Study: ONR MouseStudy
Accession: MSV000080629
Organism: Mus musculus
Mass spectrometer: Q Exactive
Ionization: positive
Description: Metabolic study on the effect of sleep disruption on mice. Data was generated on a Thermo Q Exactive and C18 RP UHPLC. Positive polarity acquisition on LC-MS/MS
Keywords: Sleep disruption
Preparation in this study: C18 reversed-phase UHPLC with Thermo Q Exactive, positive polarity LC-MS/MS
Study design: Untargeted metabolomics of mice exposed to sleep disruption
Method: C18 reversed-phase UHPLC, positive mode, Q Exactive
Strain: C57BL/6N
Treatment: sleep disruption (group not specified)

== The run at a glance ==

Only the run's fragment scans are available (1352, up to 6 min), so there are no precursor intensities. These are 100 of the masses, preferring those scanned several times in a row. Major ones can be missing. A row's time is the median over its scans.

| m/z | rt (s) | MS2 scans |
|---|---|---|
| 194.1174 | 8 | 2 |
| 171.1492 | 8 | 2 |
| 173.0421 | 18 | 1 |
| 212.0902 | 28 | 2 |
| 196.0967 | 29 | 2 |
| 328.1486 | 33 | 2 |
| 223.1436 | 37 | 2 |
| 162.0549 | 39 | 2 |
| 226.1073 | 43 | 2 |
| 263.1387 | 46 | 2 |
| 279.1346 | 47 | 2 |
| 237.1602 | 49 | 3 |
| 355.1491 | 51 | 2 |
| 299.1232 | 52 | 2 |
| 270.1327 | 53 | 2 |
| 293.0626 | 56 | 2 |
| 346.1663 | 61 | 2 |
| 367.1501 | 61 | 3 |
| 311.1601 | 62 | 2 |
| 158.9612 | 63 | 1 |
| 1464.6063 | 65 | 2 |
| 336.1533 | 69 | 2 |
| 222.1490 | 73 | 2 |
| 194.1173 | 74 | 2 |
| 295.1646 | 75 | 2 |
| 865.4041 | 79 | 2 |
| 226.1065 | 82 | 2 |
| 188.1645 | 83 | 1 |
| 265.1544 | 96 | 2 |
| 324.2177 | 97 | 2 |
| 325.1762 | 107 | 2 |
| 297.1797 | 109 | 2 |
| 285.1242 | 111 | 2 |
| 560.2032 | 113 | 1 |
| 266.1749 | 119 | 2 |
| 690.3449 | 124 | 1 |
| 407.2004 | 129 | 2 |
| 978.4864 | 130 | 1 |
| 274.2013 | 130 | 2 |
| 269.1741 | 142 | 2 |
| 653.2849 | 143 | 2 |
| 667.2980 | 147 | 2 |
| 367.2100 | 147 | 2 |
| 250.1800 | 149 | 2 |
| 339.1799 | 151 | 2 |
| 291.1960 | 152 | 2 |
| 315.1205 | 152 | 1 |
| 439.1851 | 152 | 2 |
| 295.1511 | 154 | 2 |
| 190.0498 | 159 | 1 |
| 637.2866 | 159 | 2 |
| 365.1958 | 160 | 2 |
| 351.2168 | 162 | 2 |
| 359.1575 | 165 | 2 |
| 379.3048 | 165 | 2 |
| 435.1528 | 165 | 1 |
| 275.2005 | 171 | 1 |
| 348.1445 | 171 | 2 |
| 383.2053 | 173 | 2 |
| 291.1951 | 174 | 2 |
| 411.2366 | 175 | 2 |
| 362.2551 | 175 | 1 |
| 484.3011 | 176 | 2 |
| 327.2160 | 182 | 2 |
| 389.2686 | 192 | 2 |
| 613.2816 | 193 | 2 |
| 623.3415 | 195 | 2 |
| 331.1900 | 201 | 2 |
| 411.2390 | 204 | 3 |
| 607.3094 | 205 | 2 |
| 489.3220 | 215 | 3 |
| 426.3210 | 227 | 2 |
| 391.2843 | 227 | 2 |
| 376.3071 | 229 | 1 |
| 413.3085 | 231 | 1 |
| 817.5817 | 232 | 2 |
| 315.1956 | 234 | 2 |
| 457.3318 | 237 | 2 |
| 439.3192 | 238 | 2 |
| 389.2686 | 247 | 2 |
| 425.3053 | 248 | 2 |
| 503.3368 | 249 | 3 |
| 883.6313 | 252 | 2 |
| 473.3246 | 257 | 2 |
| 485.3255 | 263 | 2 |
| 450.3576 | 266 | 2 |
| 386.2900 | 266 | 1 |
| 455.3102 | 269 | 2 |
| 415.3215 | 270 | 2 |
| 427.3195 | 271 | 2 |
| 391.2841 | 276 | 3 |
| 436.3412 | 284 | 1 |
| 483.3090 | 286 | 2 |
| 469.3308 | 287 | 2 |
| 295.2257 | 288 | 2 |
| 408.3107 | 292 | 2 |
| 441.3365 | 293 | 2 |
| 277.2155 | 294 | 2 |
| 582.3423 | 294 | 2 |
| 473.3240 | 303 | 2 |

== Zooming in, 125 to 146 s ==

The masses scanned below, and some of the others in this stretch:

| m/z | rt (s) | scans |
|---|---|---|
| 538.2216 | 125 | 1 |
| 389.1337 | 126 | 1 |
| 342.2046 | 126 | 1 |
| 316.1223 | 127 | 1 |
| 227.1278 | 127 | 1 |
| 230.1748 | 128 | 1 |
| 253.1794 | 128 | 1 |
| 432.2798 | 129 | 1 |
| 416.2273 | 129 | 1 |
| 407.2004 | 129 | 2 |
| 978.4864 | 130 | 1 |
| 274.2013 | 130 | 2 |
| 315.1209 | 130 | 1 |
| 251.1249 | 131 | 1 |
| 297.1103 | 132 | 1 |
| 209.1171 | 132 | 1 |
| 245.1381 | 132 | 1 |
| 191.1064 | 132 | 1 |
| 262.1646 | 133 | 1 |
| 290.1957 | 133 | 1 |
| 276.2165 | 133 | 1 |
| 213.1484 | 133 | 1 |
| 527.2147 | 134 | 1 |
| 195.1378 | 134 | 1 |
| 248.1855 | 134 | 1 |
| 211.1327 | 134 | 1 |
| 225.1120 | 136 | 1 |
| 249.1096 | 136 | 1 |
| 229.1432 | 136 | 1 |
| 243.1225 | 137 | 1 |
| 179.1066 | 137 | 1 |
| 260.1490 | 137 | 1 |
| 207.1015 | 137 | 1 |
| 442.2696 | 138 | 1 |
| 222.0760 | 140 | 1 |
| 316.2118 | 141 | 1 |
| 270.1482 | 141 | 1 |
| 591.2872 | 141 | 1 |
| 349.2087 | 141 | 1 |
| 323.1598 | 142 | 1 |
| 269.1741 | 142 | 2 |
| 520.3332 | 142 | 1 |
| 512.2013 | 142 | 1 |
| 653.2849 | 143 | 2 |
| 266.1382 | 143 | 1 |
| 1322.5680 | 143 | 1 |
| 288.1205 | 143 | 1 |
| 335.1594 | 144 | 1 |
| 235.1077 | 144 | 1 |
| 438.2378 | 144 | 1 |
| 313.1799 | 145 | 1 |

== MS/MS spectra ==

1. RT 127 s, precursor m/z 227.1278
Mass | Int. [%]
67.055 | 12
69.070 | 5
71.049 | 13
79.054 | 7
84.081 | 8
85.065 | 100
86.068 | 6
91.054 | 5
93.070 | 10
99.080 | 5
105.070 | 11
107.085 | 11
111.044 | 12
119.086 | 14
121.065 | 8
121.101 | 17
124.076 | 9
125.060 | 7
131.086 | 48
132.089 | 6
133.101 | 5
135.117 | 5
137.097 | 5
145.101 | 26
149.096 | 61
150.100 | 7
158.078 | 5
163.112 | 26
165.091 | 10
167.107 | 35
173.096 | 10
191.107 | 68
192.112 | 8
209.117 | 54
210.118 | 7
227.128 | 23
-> C12H18O4, [M+H]+: 12-hydroxyjasmonic acid or an isomer (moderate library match). O=C(O)CC1CCC(=O)C1CC=CCCO.
Peaks:
- 67.055 C5H7+
- 71.049 C4H7O+
- 79.054 C6H7+
- 85.065 C5H9O+
- 93.070 C7H9+
- 105.070 C8H9+
- 111.044 C6H7O2+
- 119.086 C9H11+
- 125.060 C7H9O2+
- 131.086 C10H11+
- 137.097 C9H13O+ (C3H6O3 lost)
- 145.101 C11H13+
- 149.096 C10H13O+ (C2H6O3 lost)
- 163.112 C11H15O+ (CH2O2 + H2O lost)
- 165.091 C10H13O2+ (C2H6O2 lost)
- 167.107 C10H15O2+ (C2H4O2 lost)
- 173.096 C12H13O+ (3 H2O lost)
- 191.107 C12H15O2+ (2 H2O lost)
- 209.117 C12H17O3+ (H2O lost)
- 227.128 C12H19O4+ precursor

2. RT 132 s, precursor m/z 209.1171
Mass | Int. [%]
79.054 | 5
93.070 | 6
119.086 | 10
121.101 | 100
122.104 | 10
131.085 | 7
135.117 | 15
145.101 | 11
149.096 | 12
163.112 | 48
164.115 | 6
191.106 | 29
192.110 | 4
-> Comes out with scan 1, and together they fit one molecule, C12H18O4, as [M+H]+ there and [M+H-H2O]+ here. The ion is then C12H17O3+.
Peaks:
- 79.054 C6H7+
- 93.070 C7H9+
- 119.086 C9H11+ (C3H6O3 lost)
- 131.085 C10H11+ (C2H6O3 lost)
- 135.117 C10H15+ (C2H2O3 lost)
- 145.101 C11H13+ (CH2O2 + H2O lost)
- 149.096 C10H13O+ (C2H4O2 lost)
- 163.112 C11H15O+ (CH2O2 lost)
- 191.106 C12H15O2+ (H2O lost)

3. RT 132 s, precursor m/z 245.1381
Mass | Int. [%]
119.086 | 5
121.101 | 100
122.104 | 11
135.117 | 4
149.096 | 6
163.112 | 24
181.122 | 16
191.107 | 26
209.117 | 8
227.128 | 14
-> Likely formula C12H20O5 ([M+H]+, ion C12H21O5+). (p = 0.99).
Peaks:
- 119.086 C9H11+
- 135.117 C10H15+
- 149.096 C10H13O+
- 163.112 C11H15O+
- 181.122 C11H17O2+ (CH2O2 + H2O lost)
- 191.107 C12H15O2+ (3 H2O lost)
- 209.117 C12H17O3+ (2 H2O lost)
- 227.128 C12H19O4+ (H2O lost)

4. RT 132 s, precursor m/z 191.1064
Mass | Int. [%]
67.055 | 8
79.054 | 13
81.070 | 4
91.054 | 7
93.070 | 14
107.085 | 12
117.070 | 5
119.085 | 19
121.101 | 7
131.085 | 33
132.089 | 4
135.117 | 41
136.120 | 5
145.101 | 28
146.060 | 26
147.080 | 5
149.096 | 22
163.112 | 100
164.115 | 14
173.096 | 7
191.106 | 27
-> Ion formula C12H15O2+; adduct and structure open. (p = 1.00).
Peaks:
- 67.055 C5H7+
- 79.054 C6H7+
- 81.070 C6H9+
- 91.054 C7H7+
- 93.070 C7H9+ (C5H6O2 lost)
- 107.085 C8H11+ (C4H4O2 lost)
- 117.070 C9H9+ (C3H6O2 lost)
- 119.085 C9H11+ (C3H4O2 lost)
- 131.085 C10H11+ (C2H4O2 lost)
- 135.117 C10H15+ (C2O2 lost)
- 145.101 C11H13+ (CH2O2 lost)
- 147.080 C10H11O+ (C2H4O lost)
- 149.096 C10H13O+ (C2H2O lost)
- 163.112 C11H15O+ (CO lost)
- 173.096 C12H13O+ (H2O lost)
- 191.106 C12H15O2+ precursor

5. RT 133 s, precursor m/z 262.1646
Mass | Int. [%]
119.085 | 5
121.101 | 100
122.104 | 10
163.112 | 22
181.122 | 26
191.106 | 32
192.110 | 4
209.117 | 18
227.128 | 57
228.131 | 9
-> Appears at about the same time as scan 3, and together they fit one molecule, C12H20O5, as [M+H]+ there and [M+NH4]+ here. The ion is then C12H24NO5+.
Peaks:
- 119.085 C9H11+
- 163.112 C11H15O+
- 181.122 C11H17O2+
- 191.106 C12H15O2+
- 209.117 C12H17O3+ (2 H2O + NH3 lost)
- 227.128 C12H19O4+ (H2O + NH3 lost)

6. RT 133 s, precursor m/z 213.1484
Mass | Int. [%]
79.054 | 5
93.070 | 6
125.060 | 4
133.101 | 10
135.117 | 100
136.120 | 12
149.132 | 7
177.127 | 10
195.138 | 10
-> Ion formula C12H21O3+; adduct and structure open. (p = 1.00).
Peaks:
- 79.054 C6H7+
- 93.070 C7H9+
- 125.060 C7H9O2+ (C5H12O lost)
- 135.117 C10H15+ (C2H6O3 lost)
- 149.132 C11H17+ (CH2O2 + H2O lost)
- 177.127 C12H17O+ (2 H2O lost)
- 195.138 C12H19O2+ (H2O lost)

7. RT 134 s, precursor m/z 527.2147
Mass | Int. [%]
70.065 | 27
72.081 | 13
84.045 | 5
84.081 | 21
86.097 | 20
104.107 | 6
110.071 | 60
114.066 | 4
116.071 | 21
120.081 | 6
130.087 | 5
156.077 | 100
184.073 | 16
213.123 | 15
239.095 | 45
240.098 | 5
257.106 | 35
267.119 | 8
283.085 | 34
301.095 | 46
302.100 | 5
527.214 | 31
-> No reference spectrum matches. No formula scored well. Low-mass fragments fit 130.087 C6H12NO2+, 120.081 C8H10N+, 116.071 C5H10NO2+, 104.107 C5H14NO+, 86.097 C5H12N+, 84.081 C5H10N+, 72.081 C4H10N+, 70.065 C4H8N+.

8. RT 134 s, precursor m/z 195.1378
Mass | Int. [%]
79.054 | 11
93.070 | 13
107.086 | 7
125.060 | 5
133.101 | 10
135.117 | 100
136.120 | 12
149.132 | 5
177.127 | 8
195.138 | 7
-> Ion formula C12H19O2+; adduct and structure open. (p = 1.00).
Peaks:
- 79.054 C6H7+
- 93.070 C7H9+
- 107.086 C8H11+ (C4H8O2 lost)
- 125.060 C7H9O2+ (C5H10 lost)
- 135.117 C10H15+ (C2H4O2 lost)
- 149.132 C11H17+ (CH2O2 lost)
- 177.127 C12H17O+ (H2O lost)
- 195.138 C12H19O2+ precursor

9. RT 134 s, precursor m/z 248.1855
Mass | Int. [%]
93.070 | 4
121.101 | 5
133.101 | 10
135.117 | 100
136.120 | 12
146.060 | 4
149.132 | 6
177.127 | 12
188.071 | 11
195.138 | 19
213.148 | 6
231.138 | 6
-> Likely formula C12H22O4 ([M+NH4]+, ion C12H26NO4+). (p = 0.97).
Peaks:
- 93.070 C7H9+
- 135.117 C10H15+
- 149.132 C11H17+
- 177.127 C12H17O+
- 195.138 C12H19O2+ (2 H2O + NH3 lost)
- 213.148 C12H21O3+ (H2O + NH3 lost)

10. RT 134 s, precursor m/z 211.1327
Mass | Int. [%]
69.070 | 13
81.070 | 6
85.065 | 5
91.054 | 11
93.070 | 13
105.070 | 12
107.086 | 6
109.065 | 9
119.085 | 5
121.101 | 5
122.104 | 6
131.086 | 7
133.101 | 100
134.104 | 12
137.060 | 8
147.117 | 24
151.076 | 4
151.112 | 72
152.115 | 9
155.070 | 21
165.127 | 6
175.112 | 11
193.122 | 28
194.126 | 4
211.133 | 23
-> C12H18O3, seen as [M+H]+. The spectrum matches Jasmonic acid, CCC=CCC1C(=O)CCC1CC(=O)O (MSI level 2).
Peaks:
- 69.070 C5H9+ from *CC=CCC
- 81.070 C6H9+
- 85.065 C5H9O+
- 91.054 C7H7+
- 93.070 C7H9+
- 105.070 C8H9+
- 107.086 C8H11+
- 109.065 C7H9O+
- 119.085 C9H11+ (C3H8O3 lost)
- 131.086 C10H11+
- 137.060 C8H9O2+ (C4H10O lost)
- 147.117 C11H15+ (CH2O2 + H2O lost)
- 151.076 C9H11O2+ (C3H8O lost)
- 151.112 C10H15O+ from *C1CCC(=O)C1CC=CCC
- 155.070 C8H11O3+ from *CC1C(=O)CCC1CC(=O)O
- 165.127 C11H17O+ (CH2O2 lost)
- 175.112 C12H15O+ (2 H2O lost)
- 193.122 C12H17O2+ (H2O lost)
- 211.133 C12H19O3+ precursor

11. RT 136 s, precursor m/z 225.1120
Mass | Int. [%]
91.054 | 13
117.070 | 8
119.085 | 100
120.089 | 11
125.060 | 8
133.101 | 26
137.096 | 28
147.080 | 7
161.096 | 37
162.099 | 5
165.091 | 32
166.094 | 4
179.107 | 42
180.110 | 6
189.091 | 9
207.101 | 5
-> Ion formula C12H17O4+; adduct and structure open. (p = 1.00).
Peaks:
- 91.054 C7H7+
- 117.070 C9H9+
- 119.085 C9H11+
- 125.060 C7H9O2+
- 137.096 C9H13O+ (C3H4O3 lost)
- 147.080 C10H11O+ (C2H6O3 lost)
- 161.096 C11H13O+ (CH2O2 + H2O lost)
- 165.091 C10H13O2+ (C2H4O2 lost)
- 179.107 C11H15O2+ (CH2O2 lost)
- 189.091 C12H13O2+ (2 H2O lost)
- 207.101 C12H15O3+ (H2O lost)

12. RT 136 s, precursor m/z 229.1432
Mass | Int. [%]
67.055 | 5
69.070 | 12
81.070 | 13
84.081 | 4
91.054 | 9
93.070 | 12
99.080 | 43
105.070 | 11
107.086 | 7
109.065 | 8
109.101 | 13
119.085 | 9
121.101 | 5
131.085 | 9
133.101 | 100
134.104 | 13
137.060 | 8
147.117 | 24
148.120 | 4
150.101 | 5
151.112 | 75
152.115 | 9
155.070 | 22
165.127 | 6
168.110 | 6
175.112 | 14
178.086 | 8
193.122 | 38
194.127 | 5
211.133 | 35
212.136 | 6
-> Likely formula C12H20O4 ([M+H]+, ion C12H21O4+). (p = 0.97).
Peaks:
- 67.055 C5H7+
- 69.070 C5H9+
- 81.070 C6H9+
- 91.054 C7H7+
- 93.070 C7H9+
- 99.080 C6H11O+
- 105.070 C8H9+
- 107.086 C8H11+
- 109.065 C7H9O+
- 109.101 C8H13+
- 119.085 C9H11+
- 131.085 C10H11+
- 147.117 C11H15+
- 151.112 C10H15O+ (C2H6O3 lost)
- 155.070 C8H11O3+ (C4H10O lost)
- 165.127 C11H17O+ (CH2O2 + H2O lost)
- 175.112 C12H15O+ (3 H2O lost)
- 193.122 C12H17O2+ (2 H2O lost)
- 211.133 C12H19O3+ (H2O lost)

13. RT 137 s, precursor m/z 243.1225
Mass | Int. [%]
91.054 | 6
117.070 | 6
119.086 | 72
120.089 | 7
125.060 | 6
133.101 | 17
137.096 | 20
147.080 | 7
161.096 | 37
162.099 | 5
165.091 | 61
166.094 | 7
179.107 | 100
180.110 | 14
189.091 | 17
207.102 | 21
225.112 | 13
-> Ion formula C12H19O5+; adduct and structure open. (p = 1.00).
Peaks:
- 91.054 C7H7+
- 117.070 C9H9+
- 119.086 C9H11+
- 125.060 C7H9O2+
- 137.096 C9H13O+
- 147.080 C10H11O+
- 161.096 C11H13O+
- 165.091 C10H13O2+ (C2H6O3 lost)
- 179.107 C11H15O2+ (CH2O2 + H2O lost)
- 189.091 C12H13O2+ (3 H2O lost)
- 207.102 C12H15O3+ (2 H2O lost)
- 225.112 C12H17O4+ (H2O lost)

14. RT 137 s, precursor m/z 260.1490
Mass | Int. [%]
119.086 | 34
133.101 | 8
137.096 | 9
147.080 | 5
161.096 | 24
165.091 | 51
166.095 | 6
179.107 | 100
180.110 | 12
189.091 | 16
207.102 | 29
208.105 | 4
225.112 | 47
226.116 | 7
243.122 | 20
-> Likely formula C12H18O5 ([M+NH4]+, ion C12H22NO5+). (p = 0.97).
Peaks:
- 119.086 C9H11+
- 137.096 C9H13O+
- 147.080 C10H11O+
- 161.096 C11H13O+
- 165.091 C10H13O2+
- 179.107 C11H15O2+
- 189.091 C12H13O2+
- 207.102 C12H15O3+ (2 H2O + NH3 lost)
- 225.112 C12H17O4+ (H2O + NH3 lost)
- 243.122 C12H19O5+ (NH3 lost)

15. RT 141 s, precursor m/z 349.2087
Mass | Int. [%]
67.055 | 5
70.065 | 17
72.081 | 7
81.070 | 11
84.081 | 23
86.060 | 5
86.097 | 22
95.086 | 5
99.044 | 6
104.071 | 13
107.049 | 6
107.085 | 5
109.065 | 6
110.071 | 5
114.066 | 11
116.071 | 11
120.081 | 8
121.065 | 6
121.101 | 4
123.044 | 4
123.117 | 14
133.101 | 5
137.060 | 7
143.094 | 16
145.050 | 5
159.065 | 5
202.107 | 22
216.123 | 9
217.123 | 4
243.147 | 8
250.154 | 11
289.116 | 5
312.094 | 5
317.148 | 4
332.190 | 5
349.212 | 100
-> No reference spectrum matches. Ranked ion formulas (unconfirmed): C14H29N4O6+, score 0.37. Low-mass fragments fit 123.117 C9H15+, 120.081 C8H10N+, 116.071 C5H10NO2+, 107.085 C8H11+, 104.071 C4H10NO2+, 95.086 C7H11+, 86.097 C5H12N+, 86.060 C4H8NO+, 84.081 C5H10N+, 81.070 C6H9+, 72.081 C4H10N+, 70.065 C4H8N+, 67.055 C5H7+.

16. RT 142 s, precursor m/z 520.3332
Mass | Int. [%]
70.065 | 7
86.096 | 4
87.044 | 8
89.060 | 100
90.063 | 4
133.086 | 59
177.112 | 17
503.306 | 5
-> Ion formula C22H50NO12+; adduct and structure open. (p = 0.98). Likely class: Organooxygen compounds.
Peaks:
- 87.044 C4H7O2+
- 89.060 C4H9O2+
- 177.112 C8H17O4+
- 503.306 C22H47O12+ (NH3 lost)

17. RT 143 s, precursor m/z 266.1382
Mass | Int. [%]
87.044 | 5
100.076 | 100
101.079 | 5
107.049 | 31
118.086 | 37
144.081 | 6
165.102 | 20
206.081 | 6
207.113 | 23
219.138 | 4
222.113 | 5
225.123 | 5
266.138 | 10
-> Ion formula C14H20NO4+; adduct and structure open. (p = 1.00).
Peaks:
- 87.044 C4H7O2+
- 100.076 C5H10NO+
- 107.049 C7H7O+
- 118.086 C5H12NO2+
- 144.081 C10H10N+
- 206.081 C11H12NO3+ (C3H8O lost)
- 222.113 C12H16NO3+ (C2H4O lost)
- 266.138 C14H20NO4+ precursor

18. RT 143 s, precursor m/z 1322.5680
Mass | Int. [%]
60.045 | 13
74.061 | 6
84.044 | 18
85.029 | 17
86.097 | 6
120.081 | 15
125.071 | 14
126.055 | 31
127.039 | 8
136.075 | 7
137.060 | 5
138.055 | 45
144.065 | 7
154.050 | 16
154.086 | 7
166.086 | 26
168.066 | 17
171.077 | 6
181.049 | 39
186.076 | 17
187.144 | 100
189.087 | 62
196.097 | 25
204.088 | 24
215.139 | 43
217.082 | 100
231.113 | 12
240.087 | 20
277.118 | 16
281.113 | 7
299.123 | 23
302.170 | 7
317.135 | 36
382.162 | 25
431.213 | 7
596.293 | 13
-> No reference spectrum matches. No formula scored well. Low-mass fragments fit 144.065 C6H10NO3+, 120.081 C8H10N+, 86.097 C5H12N+, 85.029 C4H5O2+, 84.044 C4H6NO+, 74.061 C3H8NO+, 60.045 C2H6NO+.

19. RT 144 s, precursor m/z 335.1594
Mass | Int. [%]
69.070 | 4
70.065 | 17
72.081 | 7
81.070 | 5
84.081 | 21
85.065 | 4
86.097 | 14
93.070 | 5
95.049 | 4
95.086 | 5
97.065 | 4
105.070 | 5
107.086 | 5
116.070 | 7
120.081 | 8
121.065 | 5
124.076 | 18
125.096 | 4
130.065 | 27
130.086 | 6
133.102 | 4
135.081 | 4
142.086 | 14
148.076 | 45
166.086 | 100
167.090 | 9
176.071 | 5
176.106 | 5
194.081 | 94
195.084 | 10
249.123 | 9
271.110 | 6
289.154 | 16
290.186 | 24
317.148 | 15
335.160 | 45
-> Likely formula C17H22N2O5 ([M+H]+, ion C17H23N2O5+). (p = 0.74).
Peaks:
- 69.070 C5H9+
- 70.065 C4H8N+
- 72.081 C4H10N+
- 81.070 C6H9+
- 84.081 C5H10N+
- 85.065 C5H9O+
- 86.097 C5H12N+
- 93.070 C7H9+
- 95.049 C6H7O+
- 95.086 C7H11+
- 97.065 C6H9O+
- 105.070 C8H9+
- 107.086 C8H11+
- 116.070 C5H10NO2+
- 120.081 C8H10N+
- 121.065 C8H9O+
- 124.076 C7H10NO+
- 125.096 C8H13O+
- 130.065 C9H8N+
- 130.086 C6H12NO2+
- 135.081 C9H11O+
- 142.086 C7H12NO2+
- 148.076 C9H10NO+
- 166.086 C9H12NO2+
- 176.071 C10H10NO2+
- 194.081 C10H12NO3+
- 249.123 C13H17N2O3+ (C4H6O2 lost)
- 289.154 C16H21N2O3+ (CH2O2 lost)
- 317.148 C17H21N2O4+ (H2O lost)
- 335.160 C17H23N2O5+ precursor

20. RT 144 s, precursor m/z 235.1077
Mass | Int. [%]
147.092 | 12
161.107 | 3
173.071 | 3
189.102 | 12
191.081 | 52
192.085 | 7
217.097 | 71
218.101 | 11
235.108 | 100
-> Ion formula C12H15N2O3+; adduct and structure open. (p = 1.00).
Peaks:
- 147.092 C9H11N2+ (C3H4O3 lost)
- 161.107 C10H13N2+ (C2H2O3 lost)
- 173.071 C10H9N2O+ (C2H6O2 lost)
- 189.102 C11H13N2O+ (CH2O2 lost)
- 191.081 C10H11N2O2+ (C2H4O lost)
- 217.097 C12H13N2O2+ (H2O lost)
- 235.108 C12H15N2O3+ precursor

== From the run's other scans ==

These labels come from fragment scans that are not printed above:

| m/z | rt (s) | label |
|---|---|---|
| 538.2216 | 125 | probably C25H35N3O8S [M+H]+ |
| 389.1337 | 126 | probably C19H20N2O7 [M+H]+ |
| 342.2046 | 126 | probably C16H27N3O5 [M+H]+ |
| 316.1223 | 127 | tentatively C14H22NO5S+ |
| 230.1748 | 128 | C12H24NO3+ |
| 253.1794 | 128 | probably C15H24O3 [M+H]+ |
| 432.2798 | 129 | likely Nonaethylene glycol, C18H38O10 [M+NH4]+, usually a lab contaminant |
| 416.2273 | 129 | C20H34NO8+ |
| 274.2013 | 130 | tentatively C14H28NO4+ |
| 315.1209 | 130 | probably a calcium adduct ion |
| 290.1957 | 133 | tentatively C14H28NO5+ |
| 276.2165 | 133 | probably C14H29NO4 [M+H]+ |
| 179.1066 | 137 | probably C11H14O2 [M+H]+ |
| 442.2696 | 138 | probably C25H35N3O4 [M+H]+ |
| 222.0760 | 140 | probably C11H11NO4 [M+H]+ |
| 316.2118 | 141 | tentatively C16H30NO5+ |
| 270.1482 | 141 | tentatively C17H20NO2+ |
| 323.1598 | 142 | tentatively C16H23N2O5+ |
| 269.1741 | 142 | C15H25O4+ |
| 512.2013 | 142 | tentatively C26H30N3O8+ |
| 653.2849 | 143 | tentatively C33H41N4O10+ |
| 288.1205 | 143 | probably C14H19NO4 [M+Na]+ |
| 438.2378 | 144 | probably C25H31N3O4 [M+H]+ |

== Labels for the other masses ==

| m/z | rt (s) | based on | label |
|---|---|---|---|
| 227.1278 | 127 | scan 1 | tentatively 12-hydroxyjasmonic acid or an isomer, C12H18O4 [M+H]+ |
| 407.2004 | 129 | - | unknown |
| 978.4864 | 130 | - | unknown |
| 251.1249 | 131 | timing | probably [M+Na]+ of the molecule that gives 229.1432 (C12H20O4) |
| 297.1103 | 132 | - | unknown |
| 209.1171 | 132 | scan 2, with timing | probably [M+H-H2O]+ of the molecule that gives 227.1278 (tentatively 12-hydroxyjasmonic acid or an isomer) |
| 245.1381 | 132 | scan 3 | probably C12H20O5 [M+H]+ |
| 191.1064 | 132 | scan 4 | C12H15O2+ |
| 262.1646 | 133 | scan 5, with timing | probably [M+NH4]+ of the molecule that gives 245.1381 (C12H20O5) |
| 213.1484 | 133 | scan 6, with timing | probably [M+H-H2O]+ of the molecule that gives 248.1855 (C12H22O4) |
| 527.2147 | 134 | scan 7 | unknown |
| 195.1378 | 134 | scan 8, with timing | probably [M+H-2H2O]+ of the molecule that gives 248.1855 (C12H22O4) |
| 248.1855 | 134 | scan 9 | probably C12H22O4 [M+NH4]+ |
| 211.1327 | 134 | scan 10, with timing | putatively Jasmonic acid, C12H18O3 [M+H]+, though it may just be [M+H-H2O]+ of the molecule that gives 229.1432 (C12H20O4) |
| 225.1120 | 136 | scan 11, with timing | probably [M+H-H2O]+ of the molecule that gives 260.1490 (C12H18O5) |
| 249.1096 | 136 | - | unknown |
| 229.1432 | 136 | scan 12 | probably C12H20O4 [M+H]+ |
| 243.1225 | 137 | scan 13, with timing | probably [M+H]+ of the molecule that gives 260.1490 (C12H18O5) |
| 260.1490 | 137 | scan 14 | probably C12H18O5 [M+NH4]+ |
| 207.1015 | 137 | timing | probably [M+H-2H2O]+ of the molecule that gives 260.1490 (C12H18O5) |
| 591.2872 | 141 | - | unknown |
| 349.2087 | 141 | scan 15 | unknown |
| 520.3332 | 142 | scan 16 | C22H50NO12+ |
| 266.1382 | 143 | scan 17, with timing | probably [M+H]+ of the molecule that gives 288.1205 (C14H19NO4) |
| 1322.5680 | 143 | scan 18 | unknown |
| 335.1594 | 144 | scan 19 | probably C17H22N2O5 [M+H]+ |
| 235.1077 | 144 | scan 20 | C12H15N2O3+ |
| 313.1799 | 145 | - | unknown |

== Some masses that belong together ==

- At 127 s, 2 masses probably come from one molecule, tentatively 12-hydroxyjasmonic acid or an isomer (C12H18O4): 227.1278 [M+H]+ and 209.1171 [M+H-H2O]+.
- At 132 s, 2 masses probably come from one molecule, C12H20O5: 245.1381 [M+H]+ and 262.1646 [M+NH4]+.
- At 134 s, 3 masses probably come from one molecule, C12H22O4: 248.1855 [M+NH4]+, 213.1484 [M+H-H2O]+ and 195.1378 [M+H-2H2O]+.
- At 136 s, 2 masses probably come from one molecule, C12H20O4: 229.1432 [M+H]+ and 251.1249 [M+Na]+.
- At 137 s, 4 masses probably come from one molecule, C12H18O5: 260.1490 [M+NH4]+, 243.1225 [M+H]+, 225.1120 [M+H-H2O]+ and 207.1015 [M+H-2H2O]+.
- At 143 s, 2 masses probably come from one molecule, C14H19NO4: 288.1205 [M+Na]+ and 266.1382 [M+H]+.